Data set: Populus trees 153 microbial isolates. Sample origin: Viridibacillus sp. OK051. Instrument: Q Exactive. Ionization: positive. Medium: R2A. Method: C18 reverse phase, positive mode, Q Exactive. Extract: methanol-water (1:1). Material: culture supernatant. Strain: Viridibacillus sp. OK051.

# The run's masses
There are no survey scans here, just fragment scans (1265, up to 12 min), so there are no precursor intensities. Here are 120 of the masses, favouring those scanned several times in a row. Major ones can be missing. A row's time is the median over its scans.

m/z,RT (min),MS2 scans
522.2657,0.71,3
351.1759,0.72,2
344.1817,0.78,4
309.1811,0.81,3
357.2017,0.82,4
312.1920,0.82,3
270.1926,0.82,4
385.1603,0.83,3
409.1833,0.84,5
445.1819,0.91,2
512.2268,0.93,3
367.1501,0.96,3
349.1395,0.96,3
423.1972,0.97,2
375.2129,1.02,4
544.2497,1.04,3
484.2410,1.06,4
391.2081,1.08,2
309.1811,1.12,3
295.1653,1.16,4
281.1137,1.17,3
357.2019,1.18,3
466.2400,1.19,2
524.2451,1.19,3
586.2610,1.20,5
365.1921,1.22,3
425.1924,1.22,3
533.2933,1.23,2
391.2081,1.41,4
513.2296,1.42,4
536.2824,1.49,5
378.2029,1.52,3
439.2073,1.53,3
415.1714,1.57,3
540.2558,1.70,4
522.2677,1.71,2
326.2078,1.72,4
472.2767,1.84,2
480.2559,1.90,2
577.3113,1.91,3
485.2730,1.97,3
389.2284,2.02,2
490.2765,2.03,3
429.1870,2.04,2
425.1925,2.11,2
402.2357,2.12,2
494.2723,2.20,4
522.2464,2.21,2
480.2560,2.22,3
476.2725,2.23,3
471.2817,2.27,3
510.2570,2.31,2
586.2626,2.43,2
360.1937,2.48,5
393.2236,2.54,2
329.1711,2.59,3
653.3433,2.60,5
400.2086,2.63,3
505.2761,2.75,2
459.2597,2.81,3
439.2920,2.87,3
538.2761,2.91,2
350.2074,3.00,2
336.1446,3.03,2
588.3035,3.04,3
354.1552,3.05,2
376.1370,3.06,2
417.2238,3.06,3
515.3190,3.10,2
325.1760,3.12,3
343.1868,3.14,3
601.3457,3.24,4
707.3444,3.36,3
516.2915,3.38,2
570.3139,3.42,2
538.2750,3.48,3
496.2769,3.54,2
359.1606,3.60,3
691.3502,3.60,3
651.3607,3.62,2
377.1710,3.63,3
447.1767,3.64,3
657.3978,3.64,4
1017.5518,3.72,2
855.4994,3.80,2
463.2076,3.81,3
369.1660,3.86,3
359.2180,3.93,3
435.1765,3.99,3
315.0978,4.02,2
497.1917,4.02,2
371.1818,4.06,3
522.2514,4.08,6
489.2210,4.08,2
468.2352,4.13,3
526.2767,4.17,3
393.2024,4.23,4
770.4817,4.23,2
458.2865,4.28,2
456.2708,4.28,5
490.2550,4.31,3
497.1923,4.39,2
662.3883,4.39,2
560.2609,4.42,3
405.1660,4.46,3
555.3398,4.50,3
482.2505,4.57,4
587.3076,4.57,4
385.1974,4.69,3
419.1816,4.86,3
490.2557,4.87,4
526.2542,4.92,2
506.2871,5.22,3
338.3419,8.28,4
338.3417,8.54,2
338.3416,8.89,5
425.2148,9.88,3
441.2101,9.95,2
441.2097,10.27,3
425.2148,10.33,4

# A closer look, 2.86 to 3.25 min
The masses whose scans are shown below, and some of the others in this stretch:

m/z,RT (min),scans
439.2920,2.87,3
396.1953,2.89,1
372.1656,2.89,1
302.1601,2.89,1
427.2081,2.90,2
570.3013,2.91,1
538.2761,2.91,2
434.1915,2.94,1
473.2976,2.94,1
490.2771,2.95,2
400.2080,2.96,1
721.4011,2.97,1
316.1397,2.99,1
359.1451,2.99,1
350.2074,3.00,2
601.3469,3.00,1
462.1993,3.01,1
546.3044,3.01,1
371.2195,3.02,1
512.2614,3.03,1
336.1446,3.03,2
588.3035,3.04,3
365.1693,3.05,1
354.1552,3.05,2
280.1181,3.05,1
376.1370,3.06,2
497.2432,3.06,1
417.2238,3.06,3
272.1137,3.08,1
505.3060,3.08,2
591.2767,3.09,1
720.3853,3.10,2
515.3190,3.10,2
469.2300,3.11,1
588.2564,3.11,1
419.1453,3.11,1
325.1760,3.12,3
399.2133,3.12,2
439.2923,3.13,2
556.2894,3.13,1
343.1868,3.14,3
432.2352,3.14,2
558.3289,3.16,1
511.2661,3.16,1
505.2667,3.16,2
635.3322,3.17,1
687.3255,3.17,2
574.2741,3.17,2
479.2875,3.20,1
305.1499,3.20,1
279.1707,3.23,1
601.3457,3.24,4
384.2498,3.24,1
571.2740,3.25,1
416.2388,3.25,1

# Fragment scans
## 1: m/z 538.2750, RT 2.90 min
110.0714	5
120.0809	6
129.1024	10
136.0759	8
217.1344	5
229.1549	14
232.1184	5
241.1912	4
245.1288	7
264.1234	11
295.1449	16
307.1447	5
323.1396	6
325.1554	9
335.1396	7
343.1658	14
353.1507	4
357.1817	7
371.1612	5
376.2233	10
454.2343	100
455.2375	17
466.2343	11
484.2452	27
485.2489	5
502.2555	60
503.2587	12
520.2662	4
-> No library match. Formula: undetermined. Precursor loses 2 H2O to 502.2555, 3 H2O to 484.2452, C6H10O5 to 376.2233. By mass alone: 110.0714 C5H8N3+.

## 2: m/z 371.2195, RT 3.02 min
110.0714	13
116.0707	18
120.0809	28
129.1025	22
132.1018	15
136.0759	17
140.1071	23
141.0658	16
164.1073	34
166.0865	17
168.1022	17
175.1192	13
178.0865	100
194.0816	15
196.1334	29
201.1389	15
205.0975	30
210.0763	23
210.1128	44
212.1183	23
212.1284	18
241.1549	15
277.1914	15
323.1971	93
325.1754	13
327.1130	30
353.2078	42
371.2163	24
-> Likely formula C18H30N2O6 ([M+H]+, ion C18H31N2O6+). A better scan would help confirm this. Estimated probability 0.73.
Peak formulas, by exact mass:
116.0707 C5H10NO2+
132.1018 C6H14NO2+
140.1071 C8H14NO+
141.0658 C6H9N2O2+
164.1073 C10H14NO+
166.0865 C9H12NO2+
168.1022 C9H14NO2+
178.0865 C10H12NO2+ (C8H19NO4 lost)
194.0816 C10H12NO3+ (C8H19NO3 lost)
196.1334 C11H18NO2+ (C7H13NO4 lost)
201.1389 C13H17N2+
210.0763 C10H12NO4+ (C8H19NO2 lost)
210.1128 C11H16NO3+ (C7H15NO3 lost)
212.1284 C11H18NO3+ (C7H13NO3 lost)
241.1549 C12H21N2O3+ (C6H10O3 lost)
277.1914 C16H25N2O2+ (C2H6O4 lost)
323.1971 C17H27N2O4+ (CH4O2 lost)
325.1754 C16H25N2O5+ (C2H6O lost)
353.2078 C18H29N2O5+ (H2O lost)
371.2163 C18H31N2O6+ (precursor)

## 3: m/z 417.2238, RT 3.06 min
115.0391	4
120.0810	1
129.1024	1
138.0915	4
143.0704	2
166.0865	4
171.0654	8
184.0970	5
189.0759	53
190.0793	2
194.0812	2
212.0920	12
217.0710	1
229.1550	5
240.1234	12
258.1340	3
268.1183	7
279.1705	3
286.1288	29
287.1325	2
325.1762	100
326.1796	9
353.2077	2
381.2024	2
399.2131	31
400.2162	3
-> Likely formula C19H32N2O8 ([M+H]+, ion C19H33N2O8+). Estimated probability 1.00.
Peak formulas, by exact mass:
115.0391 C5H7O3+
138.0915 C8H12NO+
166.0865 C9H12NO2+
171.0654 C8H11O4+
184.0970 C9H14NO3+
189.0759 C8H13O5+
212.0920 C10H14NO4+
229.1550 C11H21N2O3+ (C8H12O5 lost)
240.1234 C12H18NO4+ (C7H15NO4 lost)
268.1183 C13H18NO5+ (C6H15NO3 lost)
286.1288 C13H20NO6+ (C6H13NO2 lost)
325.1762 C16H25N2O5+ (C3H8O3 lost)
399.2131 C19H31N2O7+ (H2O lost)

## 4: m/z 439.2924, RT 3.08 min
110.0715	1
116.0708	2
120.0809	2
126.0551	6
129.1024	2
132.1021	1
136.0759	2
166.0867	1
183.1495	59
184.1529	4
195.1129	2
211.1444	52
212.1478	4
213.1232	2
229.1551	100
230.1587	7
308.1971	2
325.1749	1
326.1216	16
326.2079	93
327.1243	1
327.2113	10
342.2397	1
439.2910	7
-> Likely formula C22H38N4O5 ([M+H]+, ion C22H39N4O5+). Estimated probability 0.99. Likely class: Polypeptides.
Ranked candidates for C22H38N4O5 [M+H]+:
0.09 CC(C)CC(N)C(=O)N1CCCC1C(=O)N1CCCC1C(=O)NC(CC(C)C)C(=O)O
0.07 CCC(C)C(N)C(=O)N1CCCC1C(=O)N1CCCC1C(=O)NC(CC(C)C)C(=O)O (in silico)
0.04 CCC(C)C(NC(=O)C1CCCN1C(=O)C1CCCN1C(=O)C(N)CC(C)C)C(=O)O (in silico)
0.04 CCC(C)C(N)C(=O)N1CCCC1C(=O)N1CCCC1C(=O)NC(C(=O)O)C(C)CC (in silico)
0.76 none of these
Peak formulas, by exact mass:
126.0551 C6H8NO2+
183.1495 C10H19N2O+
211.1444 C11H19N2O2+
229.1551 C11H21N2O3+
326.2079 C16H28N3O4+ (C6H11NO lost)
439.2910 C22H39N4O5+ (precursor)

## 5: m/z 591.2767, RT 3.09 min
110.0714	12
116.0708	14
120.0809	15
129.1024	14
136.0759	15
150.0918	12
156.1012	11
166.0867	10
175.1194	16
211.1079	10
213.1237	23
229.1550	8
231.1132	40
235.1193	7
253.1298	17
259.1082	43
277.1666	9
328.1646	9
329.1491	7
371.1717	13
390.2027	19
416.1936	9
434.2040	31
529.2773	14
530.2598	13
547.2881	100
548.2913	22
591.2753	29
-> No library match. Formula: undetermined. Precursor loses CO2 to 547.2881. By mass alone: 166.0867 C9H12NO2+, 150.0918 C9H12NO+, 116.0708 C5H10NO2+, 110.0714 C5H8N3+.

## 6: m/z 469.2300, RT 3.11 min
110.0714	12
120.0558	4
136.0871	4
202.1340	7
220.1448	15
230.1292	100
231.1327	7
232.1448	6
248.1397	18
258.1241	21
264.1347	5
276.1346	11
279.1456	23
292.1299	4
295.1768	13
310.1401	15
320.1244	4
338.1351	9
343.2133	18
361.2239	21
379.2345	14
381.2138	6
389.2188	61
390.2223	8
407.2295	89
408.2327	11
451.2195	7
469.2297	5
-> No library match. Formula candidates: C21H33N4O8+, score 0.29; C22H37N4O3S2+, score 0.10. By mass alone: 110.0714 C5H8N3+.

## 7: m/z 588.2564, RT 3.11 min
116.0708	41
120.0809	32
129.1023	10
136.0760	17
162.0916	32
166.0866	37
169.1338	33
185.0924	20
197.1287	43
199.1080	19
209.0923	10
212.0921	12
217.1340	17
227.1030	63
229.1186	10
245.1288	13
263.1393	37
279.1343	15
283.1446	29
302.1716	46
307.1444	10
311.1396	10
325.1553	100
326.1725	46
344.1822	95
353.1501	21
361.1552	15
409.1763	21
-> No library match. Formula: undetermined. By mass alone: 169.1338 C9H17N2O+, 116.0708 C5H10NO2+.

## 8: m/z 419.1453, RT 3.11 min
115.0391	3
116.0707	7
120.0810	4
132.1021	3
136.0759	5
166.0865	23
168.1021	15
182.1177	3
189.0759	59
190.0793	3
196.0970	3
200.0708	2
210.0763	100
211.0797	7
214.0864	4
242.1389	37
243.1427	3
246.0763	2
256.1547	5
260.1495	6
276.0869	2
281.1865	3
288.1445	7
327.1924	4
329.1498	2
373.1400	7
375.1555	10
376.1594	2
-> The ion at 210.0763 would be the monomer if this is a proton-bound dimer. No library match. Formula: undetermined. Precursor loses CO2 to 375.1555. By mass alone: 116.0707 C5H10NO2+.

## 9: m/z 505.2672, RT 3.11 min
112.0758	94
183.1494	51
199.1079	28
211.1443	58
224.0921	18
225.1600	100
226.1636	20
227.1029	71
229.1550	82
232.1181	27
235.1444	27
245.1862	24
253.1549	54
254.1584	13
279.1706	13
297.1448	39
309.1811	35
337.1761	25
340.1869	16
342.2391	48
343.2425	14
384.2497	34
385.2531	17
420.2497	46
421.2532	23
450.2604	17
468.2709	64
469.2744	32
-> Likely formula C25H36N4O7 ([M+H]+, ion C25H37N4O7+). Estimated probability 0.98.
Peak formulas, by exact mass:
112.0758 C6H10NO+
183.1494 C10H19N2O+
199.1079 C9H15N2O3+
211.1443 C11H19N2O2+
224.0921 C11H14NO4+
225.1600 C12H21N2O2+
227.1029 C10H15N2O4+
229.1550 C11H21N2O3+
232.1181 C10H18NO5+
235.1444 C13H19N2O2+
245.1862 C12H25N2O3+
253.1549 C13H21N2O3+
279.1706 C15H23N2O3+
297.1448 C14H21N2O5+
309.1811 C16H25N2O4+ (C9H12N2O3 lost)
337.1761 C17H25N2O5+ (C8H12N2O2 lost)
340.1869 C16H26N3O5+ (C9H11NO2 lost)
342.2391 C17H32N3O4+ (C8H5NO3 lost)
384.2497 C19H34N3O5+ (C6H3NO2 lost)
420.2497 C22H34N3O5+ (C3H3NO2 lost)
450.2604 C23H36N3O6+ (C2HNO lost)

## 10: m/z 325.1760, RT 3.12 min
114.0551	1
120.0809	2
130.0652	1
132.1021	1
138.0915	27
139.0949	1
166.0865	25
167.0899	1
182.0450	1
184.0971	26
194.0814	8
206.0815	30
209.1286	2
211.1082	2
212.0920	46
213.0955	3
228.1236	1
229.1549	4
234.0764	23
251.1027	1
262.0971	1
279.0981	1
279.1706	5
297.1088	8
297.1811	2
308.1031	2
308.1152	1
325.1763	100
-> The ion is C16H25N2O5+. Estimated probability 0.94.
Peak formulas, by exact mass:
138.0915 C8H12NO+ (C8H13NO4 lost)
166.0865 C9H12NO2+ (C7H13NO3 lost)
184.0971 C9H14NO3+ (C7H11NO2 lost)
194.0814 C10H12NO3+ (C6H13NO2 lost)
206.0815 C11H12NO3+ (C5H13NO2 lost)
209.1286 C11H17N2O2+ (C5H8O3 lost)
212.0920 C10H14NO4+ (C6H11NO lost)
229.1549 C11H21N2O3+ (C5H4O2 lost)
279.1706 C15H23N2O3+ (CH2O2 lost)
297.1811 C15H25N2O4+ (CO lost)
325.1763 C16H25N2O5+ (precursor)

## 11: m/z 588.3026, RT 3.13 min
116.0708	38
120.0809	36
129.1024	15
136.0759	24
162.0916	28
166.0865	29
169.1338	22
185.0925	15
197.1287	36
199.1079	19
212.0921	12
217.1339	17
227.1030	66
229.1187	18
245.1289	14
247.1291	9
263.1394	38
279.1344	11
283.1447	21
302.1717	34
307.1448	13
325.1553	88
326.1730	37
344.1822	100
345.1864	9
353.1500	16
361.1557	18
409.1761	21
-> [M+H]+ of C29H41N5O8; a weak lead is CC(C)C(NC(=O)C1CCCN1)C(=O)NC(CCC(=O)O)C(=O)N1CCCC1C(=O)NC(Cc1ccccc1)C(=O)O or something close to it. Estimated probability 0.51.
Peak formulas, by exact mass:
116.0708 C5H10NO2+
162.0916 C10H12NO+
166.0865 C9H12NO2+
169.1338 C9H17N2O+
185.0925 C8H13N2O3+
197.1287 C10H17N2O2+
199.1079 C9H15N2O3+
212.0921 C10H14NO4+
217.1339 C13H17N2O+
227.1030 C10H15N2O4+
229.1187 C10H17N2O4+
245.1289 C14H17N2O2+
247.1291 C10H19N2O5+
263.1394 C14H19N2O3+
279.1344 C14H19N2O4+
283.1447 C17H19N2O2+
302.1717 C13H24N3O5+
307.1448 C19H19N2O2+
325.1553 C19H21N2O3+
344.1822 C15H26N3O6+
353.1500 C20H21N2O4+
409.1761 C23H25N2O5+ (C6H17N3O3 lost)

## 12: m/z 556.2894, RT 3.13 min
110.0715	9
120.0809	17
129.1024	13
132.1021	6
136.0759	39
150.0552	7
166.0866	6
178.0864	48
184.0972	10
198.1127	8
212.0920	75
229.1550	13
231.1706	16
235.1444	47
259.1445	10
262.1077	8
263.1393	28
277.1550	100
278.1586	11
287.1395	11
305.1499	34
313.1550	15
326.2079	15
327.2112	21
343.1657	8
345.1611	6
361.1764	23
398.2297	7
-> Ion formula probably C26H42N3O10+. The call may need more than this one scan. Estimated probability 0.62.
Peak formulas, by exact mass:
110.0715 C5H8N3+
132.1021 C6H14NO2+
150.0552 C8H8NO2+
166.0866 C9H12NO2+
178.0864 C10H12NO2+
184.0972 C9H14NO3+
198.1127 C10H16NO3+
212.0920 C10H14NO4+
229.1550 C11H21N2O3+
231.1706 C11H23N2O3+
235.1444 C13H19N2O2+
259.1445 C15H19N2O2+
262.1077 C14H16NO4+
263.1393 C14H19N2O3+
277.1550 C15H21N2O3+
287.1395 C16H19N2O3+
305.1499 C16H21N2O4+
326.2079 C16H28N3O4+
327.2112 C25H27+
361.1764 C19H25N2O5+ (C7H17NO5 lost)
398.2297 C19H32N3O6+ (C7H10O4 lost)

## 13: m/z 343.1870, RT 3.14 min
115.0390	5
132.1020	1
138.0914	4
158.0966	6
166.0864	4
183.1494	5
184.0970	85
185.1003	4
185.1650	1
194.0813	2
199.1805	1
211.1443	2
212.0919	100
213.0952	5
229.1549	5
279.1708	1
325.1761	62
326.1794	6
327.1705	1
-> Likely formula C16H26N2O6 ([M+H]+, ion C16H27N2O6+). Estimated probability 0.99.
Ranked candidates for C16H26N2O6 [M+H]+:
0.07 CCC(C)C(NC(=O)C1CCCN1C(=O)CCCC(=O)O)C(=O)O (in silico)
0.05 CC(C)CC(NC(=O)C1CCCN1C(=O)CCCC(=O)O)C(=O)O (in silico)
0.88 none of these
Peak formulas, by exact mass:
115.0390 C5H7O3+
138.0914 C8H12NO+
158.0966 C11H12N+
183.1494 C10H19N2O+ (C6H8O5 lost)
184.0970 C9H14NO3+ (C7H13NO3 lost)
212.0919 C10H14NO4+ (C6H13NO2 lost)
229.1549 C11H21N2O3+ (C5H6O3 lost)
325.1761 C16H25N2O5+ (H2O lost)

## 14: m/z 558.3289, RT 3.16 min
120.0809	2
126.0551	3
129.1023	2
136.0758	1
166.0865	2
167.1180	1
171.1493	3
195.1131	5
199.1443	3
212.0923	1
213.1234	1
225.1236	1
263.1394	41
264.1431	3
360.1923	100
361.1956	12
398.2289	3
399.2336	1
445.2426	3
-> [M+H]+ of C29H43N5O6; probably CC(C)C(N)C(=O)NC(C(=O)N1CCCC1C(=O)N1CCCC1C(=O)NC(Cc1ccccc1)C(=O)O)C(C)C or a near isomer. Estimated probability 0.78.
Peak formulas, by exact mass:
195.1131 C10H15N2O2+
263.1394 C14H19N2O3+
360.1923 C19H26N3O4+ (C10H18N2O2 lost)

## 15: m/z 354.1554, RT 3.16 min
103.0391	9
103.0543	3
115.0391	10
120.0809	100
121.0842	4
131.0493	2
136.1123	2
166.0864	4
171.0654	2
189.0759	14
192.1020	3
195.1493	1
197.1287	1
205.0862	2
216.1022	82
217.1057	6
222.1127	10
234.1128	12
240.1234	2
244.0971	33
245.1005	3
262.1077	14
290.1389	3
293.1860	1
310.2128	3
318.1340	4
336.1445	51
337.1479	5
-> Likely formula C17H23NO7 ([M+H]+, ion C17H24NO7+). Estimated probability 1.00.
Peak formulas, by exact mass:
103.0391 C4H7O3+
115.0391 C5H7O3+
189.0759 C8H13O5+ (C9H11NO2 lost)
216.1022 C13H14NO2+ (C4H10O5 lost)
222.1127 C12H16NO3+ (C5H8O4 lost)
234.1128 C13H16NO3+ (C4H8O4 lost)
244.0971 C14H14NO3+
262.1077 C14H16NO4+ (C3H8O3 lost)
318.1340 C17H20NO5+ (2 H2O lost)
336.1445 C17H22NO6+ (H2O lost)

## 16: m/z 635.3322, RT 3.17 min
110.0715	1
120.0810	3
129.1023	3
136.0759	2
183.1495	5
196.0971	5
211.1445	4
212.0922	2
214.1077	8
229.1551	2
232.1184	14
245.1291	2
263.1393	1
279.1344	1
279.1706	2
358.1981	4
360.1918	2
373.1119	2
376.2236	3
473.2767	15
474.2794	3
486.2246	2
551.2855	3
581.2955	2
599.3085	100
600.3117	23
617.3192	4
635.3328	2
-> Ion formula probably C31H47N4O10+. Estimated probability 0.67.
Peak formulas, by exact mass:
183.1495 C10H19N2O+
196.0971 C10H14NO3+
211.1445 C11H19N2O2+
214.1077 C10H16NO4+
232.1184 C10H18NO5+
473.2767 C25H37N4O5+ (C6H10O5 lost)
599.3085 C31H43N4O8+ (2 H2O lost)
635.3328 C31H47N4O10+ (precursor)

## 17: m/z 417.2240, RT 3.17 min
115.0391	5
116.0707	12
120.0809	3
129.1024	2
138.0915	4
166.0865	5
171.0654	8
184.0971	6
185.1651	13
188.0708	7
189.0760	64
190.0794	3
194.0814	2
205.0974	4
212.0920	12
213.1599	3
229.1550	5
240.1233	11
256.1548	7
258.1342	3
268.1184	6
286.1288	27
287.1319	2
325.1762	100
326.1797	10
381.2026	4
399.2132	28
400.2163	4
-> Likely formula C19H32N2O8 ([M+H]+, ion C19H33N2O8+). Estimated probability 0.99.
Peak formulas, by exact mass:
115.0391 C5H7O3+
116.0707 C5H10NO2+
138.0915 C8H12NO+
166.0865 C9H12NO2+
171.0654 C8H11O4+
184.0971 C9H14NO3+
185.1651 C10H21N2O+
188.0708 C11H10NO2+
189.0760 C8H13O5+
212.0920 C10H14NO4+
229.1550 C11H21N2O3+ (C8H12O5 lost)
240.1233 C12H18NO4+ (C7H15NO4 lost)
256.1548 C13H22NO4+ (C6H11NO4 lost)
268.1184 C13H18NO5+ (C6H15NO3 lost)
286.1288 C13H20NO6+ (C6H13NO2 lost)
325.1762 C16H25N2O5+ (C3H8O3 lost)
399.2132 C19H31N2O7+ (H2O lost)

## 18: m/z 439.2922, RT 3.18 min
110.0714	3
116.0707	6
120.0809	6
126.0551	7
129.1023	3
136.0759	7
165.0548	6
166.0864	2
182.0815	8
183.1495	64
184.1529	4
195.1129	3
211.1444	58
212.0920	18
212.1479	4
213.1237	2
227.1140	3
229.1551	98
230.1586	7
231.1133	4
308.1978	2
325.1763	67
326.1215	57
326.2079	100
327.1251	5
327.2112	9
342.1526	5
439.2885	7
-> Likely formula C22H38N4O5 ([M+H]+, ion C22H39N4O5+). Estimated probability 0.95. Likely class: Polypeptides.
Ranked candidates for C22H38N4O5 [M+H]+:
0.09 CC(C)CC(N)C(=O)N1CCCC1C(=O)N1CCCC1C(=O)NC(CC(C)C)C(=O)O
0.07 CCC(C)C(N)C(=O)N1CCCC1C(=O)N1CCCC1C(=O)NC(CC(C)C)C(=O)O (in silico)
0.04 CCC(C)C(NC(=O)C1CCCN1C(=O)C1CCCN1C(=O)C(N)CC(C)C)C(=O)O (in silico)
0.04 CCC(C)C(N)C(=O)N1CCCC1C(=O)N1CCCC1C(=O)NC(C(=O)O)C(C)CC (in silico)
0.76 none of these
Peak formulas, by exact mass:
116.0707 C5H10NO2+
126.0551 C6H8NO2+
165.0548 C9H9O3+
182.0815 C9H12NO3+
183.1495 C10H19N2O+
211.1444 C11H19N2O2+
212.0920 C10H14NO4+
229.1551 C11H21N2O3+
231.1133 C13H15N2O2+
325.1763 C16H25N2O5+ (C6H14N2 lost)
326.2079 C16H28N3O4+ (C6H11NO lost)
439.2885 C22H39N4O5+ (precursor)

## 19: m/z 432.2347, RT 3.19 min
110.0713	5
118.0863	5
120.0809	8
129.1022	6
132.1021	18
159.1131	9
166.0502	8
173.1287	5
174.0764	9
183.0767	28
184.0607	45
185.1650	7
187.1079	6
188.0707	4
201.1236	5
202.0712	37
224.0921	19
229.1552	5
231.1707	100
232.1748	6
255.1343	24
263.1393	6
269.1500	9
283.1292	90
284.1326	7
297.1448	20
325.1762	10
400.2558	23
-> Likely formula C19H33N3O8 ([M+H]+, ion C19H34N3O8+). Estimated probability 0.87.
Peak formulas, by exact mass:
110.0713 C5H8N3+
118.0863 C5H12NO2+
132.1021 C6H14NO2+
159.1131 C7H15N2O2+
166.0502 C8H8NO3+
173.1287 C8H17N2O2+
174.0764 C7H12NO4+
183.0767 C8H11N2O3+
184.0607 C8H10NO4+
185.1650 C10H21N2O+
187.1079 C8H15N2O3+
188.0707 C11H10NO2+
201.1236 C9H17N2O3+
202.0712 C8H12NO5+
224.0921 C11H14NO4+
229.1552 C11H21N2O3+
231.1707 C11H23N2O3+
255.1343 C12H19N2O4+ (C7H15NO4 lost)
269.1500 C13H21N2O4+ (C6H13NO4 lost)
283.1292 C13H19N2O5+ (C6H15NO3 lost)
297.1448 C14H21N2O5+ (C5H13NO3 lost)
325.1762 C16H25N2O5+ (C3H9NO3 lost)

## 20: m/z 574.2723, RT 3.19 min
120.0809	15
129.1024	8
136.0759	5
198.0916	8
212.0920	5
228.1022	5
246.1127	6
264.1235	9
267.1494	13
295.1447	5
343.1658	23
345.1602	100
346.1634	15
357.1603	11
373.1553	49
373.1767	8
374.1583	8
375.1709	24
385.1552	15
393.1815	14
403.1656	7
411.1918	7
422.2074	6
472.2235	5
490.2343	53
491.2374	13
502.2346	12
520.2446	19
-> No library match. Formula: undetermined.

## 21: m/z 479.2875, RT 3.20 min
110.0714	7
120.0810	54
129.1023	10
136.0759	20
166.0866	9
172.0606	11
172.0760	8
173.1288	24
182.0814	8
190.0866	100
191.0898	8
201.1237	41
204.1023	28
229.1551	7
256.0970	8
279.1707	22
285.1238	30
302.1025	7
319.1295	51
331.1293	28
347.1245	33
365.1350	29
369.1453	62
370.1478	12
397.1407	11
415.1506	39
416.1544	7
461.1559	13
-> Likely formula C24H38N4O6 ([M+H]+, ion C24H39N4O6+). A better scan would help confirm this. Estimated probability 0.83.
Peak formulas, by exact mass:
110.0714 C5H8N3+
166.0866 C9H12NO2+
172.0606 C7H10NO4+
172.0760 C11H10NO+
173.1288 C8H17N2O2+
182.0814 C9H12NO3+
190.0866 C11H12NO2+
201.1237 C9H17N2O3+
204.1023 C12H14NO2+
229.1551 C11H21N2O3+
256.0970 C15H14NO3+
279.1707 C15H23N2O3+
319.1295 C16H19N2O5+ (C8H20N2O lost)

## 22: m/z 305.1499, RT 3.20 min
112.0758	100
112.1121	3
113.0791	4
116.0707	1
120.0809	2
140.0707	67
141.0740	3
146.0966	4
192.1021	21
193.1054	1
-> Likely formula C16H20N2O4 ([M+H]+, ion C16H21N2O4+). Estimated probability 0.99.
Ranked candidates for C16H20N2O4 [M+H]+:
0.28 CC(=O)N1CCCC1C(=O)NC(Cc1ccccc1)C(=O)O
0.06 CC(=O)NC(Cc1ccccc1)C(=O)N1CCCC1C(=O)O
0.66 none of these
Peak formulas, by exact mass:
112.0758 C6H10NO+ (C10H11NO3 lost)
140.0707 C7H10NO2+ (C9H11NO2 lost)
192.1021 C11H14NO2+ (C5H7NO2 lost)

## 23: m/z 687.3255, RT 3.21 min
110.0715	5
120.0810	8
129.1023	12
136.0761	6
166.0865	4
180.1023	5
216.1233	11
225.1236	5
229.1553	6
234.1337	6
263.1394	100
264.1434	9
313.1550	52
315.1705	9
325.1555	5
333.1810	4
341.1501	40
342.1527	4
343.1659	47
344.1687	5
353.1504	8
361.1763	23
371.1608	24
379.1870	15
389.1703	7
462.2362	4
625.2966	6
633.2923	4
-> Likely formula C34H46N4O11 ([M+H]+, ion C34H47N4O11+). Estimated probability 0.87.
Peak formulas, by exact mass:
110.0715 C5H8N3+
166.0865 C9H12NO2+
180.1023 C10H14NO2+
216.1233 C10H18NO4+
225.1236 C11H17N2O3+
229.1553 C11H21N2O3+
234.1337 C10H20NO5+
263.1394 C14H19N2O3+
313.1550 C18H21N2O3+
315.1705 C18H23N2O3+
325.1555 C19H21N2O3+
333.1810 C18H25N2O4+
341.1501 C19H21N2O4+
343.1659 C19H23N2O4+
353.1504 C20H21N2O4+
361.1763 C19H25N2O5+
371.1608 C20H23N2O5+
379.1870 C19H27N2O6+
389.1703 C20H25N2O6+

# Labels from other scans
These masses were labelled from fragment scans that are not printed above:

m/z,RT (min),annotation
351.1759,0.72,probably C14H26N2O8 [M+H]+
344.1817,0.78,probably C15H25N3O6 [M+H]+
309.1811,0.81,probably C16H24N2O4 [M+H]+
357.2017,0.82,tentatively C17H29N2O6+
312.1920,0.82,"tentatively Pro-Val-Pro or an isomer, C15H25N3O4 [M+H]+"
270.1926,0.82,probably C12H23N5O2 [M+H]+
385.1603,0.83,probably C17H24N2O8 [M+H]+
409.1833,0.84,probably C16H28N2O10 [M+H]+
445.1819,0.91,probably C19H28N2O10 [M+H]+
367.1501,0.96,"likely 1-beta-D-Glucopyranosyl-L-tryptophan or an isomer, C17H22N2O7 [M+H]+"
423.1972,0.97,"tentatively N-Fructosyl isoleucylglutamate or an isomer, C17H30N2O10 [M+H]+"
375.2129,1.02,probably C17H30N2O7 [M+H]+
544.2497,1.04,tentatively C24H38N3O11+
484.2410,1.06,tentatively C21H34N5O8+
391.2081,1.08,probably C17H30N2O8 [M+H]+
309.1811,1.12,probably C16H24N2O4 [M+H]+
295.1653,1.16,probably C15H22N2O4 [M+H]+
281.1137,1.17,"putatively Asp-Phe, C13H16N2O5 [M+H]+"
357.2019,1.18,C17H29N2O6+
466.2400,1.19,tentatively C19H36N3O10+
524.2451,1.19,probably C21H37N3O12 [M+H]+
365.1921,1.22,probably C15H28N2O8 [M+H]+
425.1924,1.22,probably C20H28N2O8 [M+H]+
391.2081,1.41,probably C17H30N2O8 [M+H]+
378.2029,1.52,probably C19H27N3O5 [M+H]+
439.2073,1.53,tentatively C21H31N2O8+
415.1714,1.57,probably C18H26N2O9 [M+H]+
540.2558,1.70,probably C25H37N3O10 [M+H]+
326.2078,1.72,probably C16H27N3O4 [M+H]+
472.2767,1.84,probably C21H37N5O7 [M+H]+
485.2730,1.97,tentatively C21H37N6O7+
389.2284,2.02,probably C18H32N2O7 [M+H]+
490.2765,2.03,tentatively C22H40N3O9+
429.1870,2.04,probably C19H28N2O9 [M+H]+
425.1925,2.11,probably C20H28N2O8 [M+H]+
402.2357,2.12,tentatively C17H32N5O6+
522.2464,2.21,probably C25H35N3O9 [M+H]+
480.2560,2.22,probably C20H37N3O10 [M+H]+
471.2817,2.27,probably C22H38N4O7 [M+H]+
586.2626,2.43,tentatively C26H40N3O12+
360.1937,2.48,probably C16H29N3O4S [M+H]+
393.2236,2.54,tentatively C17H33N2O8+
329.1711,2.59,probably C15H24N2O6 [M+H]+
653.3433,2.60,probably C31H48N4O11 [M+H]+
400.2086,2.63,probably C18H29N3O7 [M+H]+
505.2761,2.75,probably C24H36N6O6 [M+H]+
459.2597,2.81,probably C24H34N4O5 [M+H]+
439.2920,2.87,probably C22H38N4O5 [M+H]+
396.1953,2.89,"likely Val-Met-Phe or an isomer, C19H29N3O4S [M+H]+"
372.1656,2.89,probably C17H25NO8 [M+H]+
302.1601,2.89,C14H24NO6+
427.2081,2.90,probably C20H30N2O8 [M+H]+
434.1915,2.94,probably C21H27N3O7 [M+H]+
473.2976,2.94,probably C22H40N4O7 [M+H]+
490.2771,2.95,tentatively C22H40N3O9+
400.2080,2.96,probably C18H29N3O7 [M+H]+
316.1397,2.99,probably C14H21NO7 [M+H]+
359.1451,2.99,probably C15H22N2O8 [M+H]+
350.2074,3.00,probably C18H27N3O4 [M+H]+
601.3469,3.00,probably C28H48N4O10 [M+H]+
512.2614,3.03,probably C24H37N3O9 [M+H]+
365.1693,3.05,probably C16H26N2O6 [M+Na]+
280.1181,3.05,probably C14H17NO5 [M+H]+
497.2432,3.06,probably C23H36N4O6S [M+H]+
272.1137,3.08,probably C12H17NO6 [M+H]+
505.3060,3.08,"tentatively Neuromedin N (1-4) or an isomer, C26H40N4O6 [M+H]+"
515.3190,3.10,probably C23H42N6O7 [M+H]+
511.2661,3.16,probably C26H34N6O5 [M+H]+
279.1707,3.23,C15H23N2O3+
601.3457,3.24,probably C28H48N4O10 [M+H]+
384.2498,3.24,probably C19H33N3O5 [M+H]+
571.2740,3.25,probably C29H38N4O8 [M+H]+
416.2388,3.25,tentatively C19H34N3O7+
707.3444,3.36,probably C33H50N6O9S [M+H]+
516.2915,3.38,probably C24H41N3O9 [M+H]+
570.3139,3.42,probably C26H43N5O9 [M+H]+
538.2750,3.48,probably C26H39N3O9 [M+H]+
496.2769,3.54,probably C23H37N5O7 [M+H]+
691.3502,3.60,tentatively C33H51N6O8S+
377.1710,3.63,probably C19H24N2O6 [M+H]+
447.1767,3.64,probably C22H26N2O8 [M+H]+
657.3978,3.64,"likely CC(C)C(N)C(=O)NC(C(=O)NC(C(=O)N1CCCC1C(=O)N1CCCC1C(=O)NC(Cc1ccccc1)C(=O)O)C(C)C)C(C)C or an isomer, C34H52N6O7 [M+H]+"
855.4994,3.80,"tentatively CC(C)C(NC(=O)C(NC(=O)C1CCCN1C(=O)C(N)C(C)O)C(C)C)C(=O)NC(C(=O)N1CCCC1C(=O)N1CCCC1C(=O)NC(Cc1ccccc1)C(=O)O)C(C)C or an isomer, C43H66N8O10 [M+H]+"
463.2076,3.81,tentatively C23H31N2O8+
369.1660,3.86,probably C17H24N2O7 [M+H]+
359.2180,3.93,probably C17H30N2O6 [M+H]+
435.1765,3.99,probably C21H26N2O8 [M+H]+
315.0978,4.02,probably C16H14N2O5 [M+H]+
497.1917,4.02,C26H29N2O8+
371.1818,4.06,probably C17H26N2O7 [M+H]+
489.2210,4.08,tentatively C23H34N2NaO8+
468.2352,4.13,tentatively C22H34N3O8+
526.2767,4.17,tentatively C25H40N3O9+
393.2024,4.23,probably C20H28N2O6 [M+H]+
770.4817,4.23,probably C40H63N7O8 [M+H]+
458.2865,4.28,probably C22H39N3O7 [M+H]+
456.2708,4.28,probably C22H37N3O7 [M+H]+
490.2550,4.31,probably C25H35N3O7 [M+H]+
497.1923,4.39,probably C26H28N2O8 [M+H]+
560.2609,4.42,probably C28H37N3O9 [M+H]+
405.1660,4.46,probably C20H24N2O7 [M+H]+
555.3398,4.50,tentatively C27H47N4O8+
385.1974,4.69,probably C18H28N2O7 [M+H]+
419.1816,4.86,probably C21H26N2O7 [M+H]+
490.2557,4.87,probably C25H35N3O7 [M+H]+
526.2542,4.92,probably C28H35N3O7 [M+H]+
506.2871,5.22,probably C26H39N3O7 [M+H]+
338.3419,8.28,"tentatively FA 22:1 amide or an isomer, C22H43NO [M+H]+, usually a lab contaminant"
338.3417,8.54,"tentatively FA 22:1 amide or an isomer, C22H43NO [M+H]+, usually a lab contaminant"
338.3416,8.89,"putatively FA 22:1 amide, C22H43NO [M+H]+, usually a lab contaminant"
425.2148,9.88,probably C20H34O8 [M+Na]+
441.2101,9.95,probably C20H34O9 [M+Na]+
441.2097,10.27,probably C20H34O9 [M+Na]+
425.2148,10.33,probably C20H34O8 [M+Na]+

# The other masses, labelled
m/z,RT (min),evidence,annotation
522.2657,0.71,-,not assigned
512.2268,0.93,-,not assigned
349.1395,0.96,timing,probably [M+H-H2O]+ of the molecule that gives 367.1501 (likely 1-beta-D-Glucopyranosyl-L-tryptophan or an isomer)
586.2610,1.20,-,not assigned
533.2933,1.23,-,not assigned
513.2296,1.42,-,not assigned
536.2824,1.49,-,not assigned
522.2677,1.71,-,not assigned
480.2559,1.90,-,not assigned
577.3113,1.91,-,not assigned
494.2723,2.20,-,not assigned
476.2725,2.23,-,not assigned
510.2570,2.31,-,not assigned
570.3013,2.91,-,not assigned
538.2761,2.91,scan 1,not assigned
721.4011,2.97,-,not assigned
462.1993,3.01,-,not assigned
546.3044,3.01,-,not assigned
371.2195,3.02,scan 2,probably C18H30N2O6 [M+H]+
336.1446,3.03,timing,probably [M+H-H2O]+ of the molecule that gives 354.1552 (C17H23NO7)
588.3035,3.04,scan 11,"tentatively CC(C)C(NC(=O)C1CCCN1)C(=O)NC(CCC(=O)O)C(=O)N1CCCC1C(=O)NC(Cc1ccccc1)C(=O)O or an isomer, C29H41N5O8 [M+H]+"
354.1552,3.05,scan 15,probably C17H23NO7 [M+H]+
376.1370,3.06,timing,probably [M+Na]+ of the molecule that gives 354.1552 (C17H23NO7)
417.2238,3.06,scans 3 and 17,probably C19H32N2O8 [M+H]+
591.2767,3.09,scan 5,not assigned
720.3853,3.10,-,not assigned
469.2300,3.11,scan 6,not assigned
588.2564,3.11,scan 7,not assigned
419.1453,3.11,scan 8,not assigned
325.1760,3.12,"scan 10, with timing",probably [M+H-H2O]+ of the molecule that gives 343.1868 (C16H26N2O6)
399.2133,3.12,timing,probably [M+H-H2O]+ of the molecule that gives 417.2238 (C19H32N2O8)
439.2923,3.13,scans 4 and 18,probably C22H38N4O5 [M+H]+
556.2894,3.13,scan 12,tentatively C26H42N3O10+
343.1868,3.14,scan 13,probably C16H26N2O6 [M+H]+
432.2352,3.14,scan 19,probably C19H33N3O8 [M+H]+
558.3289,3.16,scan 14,"likely CC(C)C(N)C(=O)NC(C(=O)N1CCCC1C(=O)N1CCCC1C(=O)NC(Cc1ccccc1)C(=O)O)C(C)C or an isomer, C29H43N5O6 [M+H]+"
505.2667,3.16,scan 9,probably C25H36N4O7 [M+H]+
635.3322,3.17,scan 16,tentatively C31H47N4O10+
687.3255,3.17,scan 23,probably C34H46N4O11 [M+H]+
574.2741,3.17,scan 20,not assigned
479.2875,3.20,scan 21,probably C24H38N4O6 [M+H]+
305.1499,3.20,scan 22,probably C16H20N2O4 [M+H]+
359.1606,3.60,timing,probably [M+H-H2O]+ of the molecule that gives 377.1710 (C19H24N2O6)
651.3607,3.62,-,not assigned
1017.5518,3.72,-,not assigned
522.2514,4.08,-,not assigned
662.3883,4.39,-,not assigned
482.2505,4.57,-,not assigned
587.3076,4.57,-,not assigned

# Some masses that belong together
- At 0.96 min, 2 masses probably come from one molecule, likely 1-beta-D-Glucopyranosyl-L-tryptophan or an isomer (C17H22N2O7): 367.1501 [M+H]+ and 349.1395 [M+H-H2O]+.
- At 3.05 min, 3 masses probably come from one molecule, C17H23NO7: 354.1552 [M+H]+, 376.1370 [M+Na]+ and 336.1446 [M+H-H2O]+.
- At 3.06 min, 2 masses probably come from one molecule, C19H32N2O8: 417.2238 [M+H]+ and 399.2133 [M+H-H2O]+.
- At 3.14 min, 2 masses probably come from one molecule, C16H26N2O6: 343.1868 [M+H]+ and 325.1760 [M+H-H2O]+.
- At 3.63 min, 2 masses probably come from one molecule, C19H24N2O6: 377.1710 [M+H]+ and 359.1606 [M+H-H2O]+.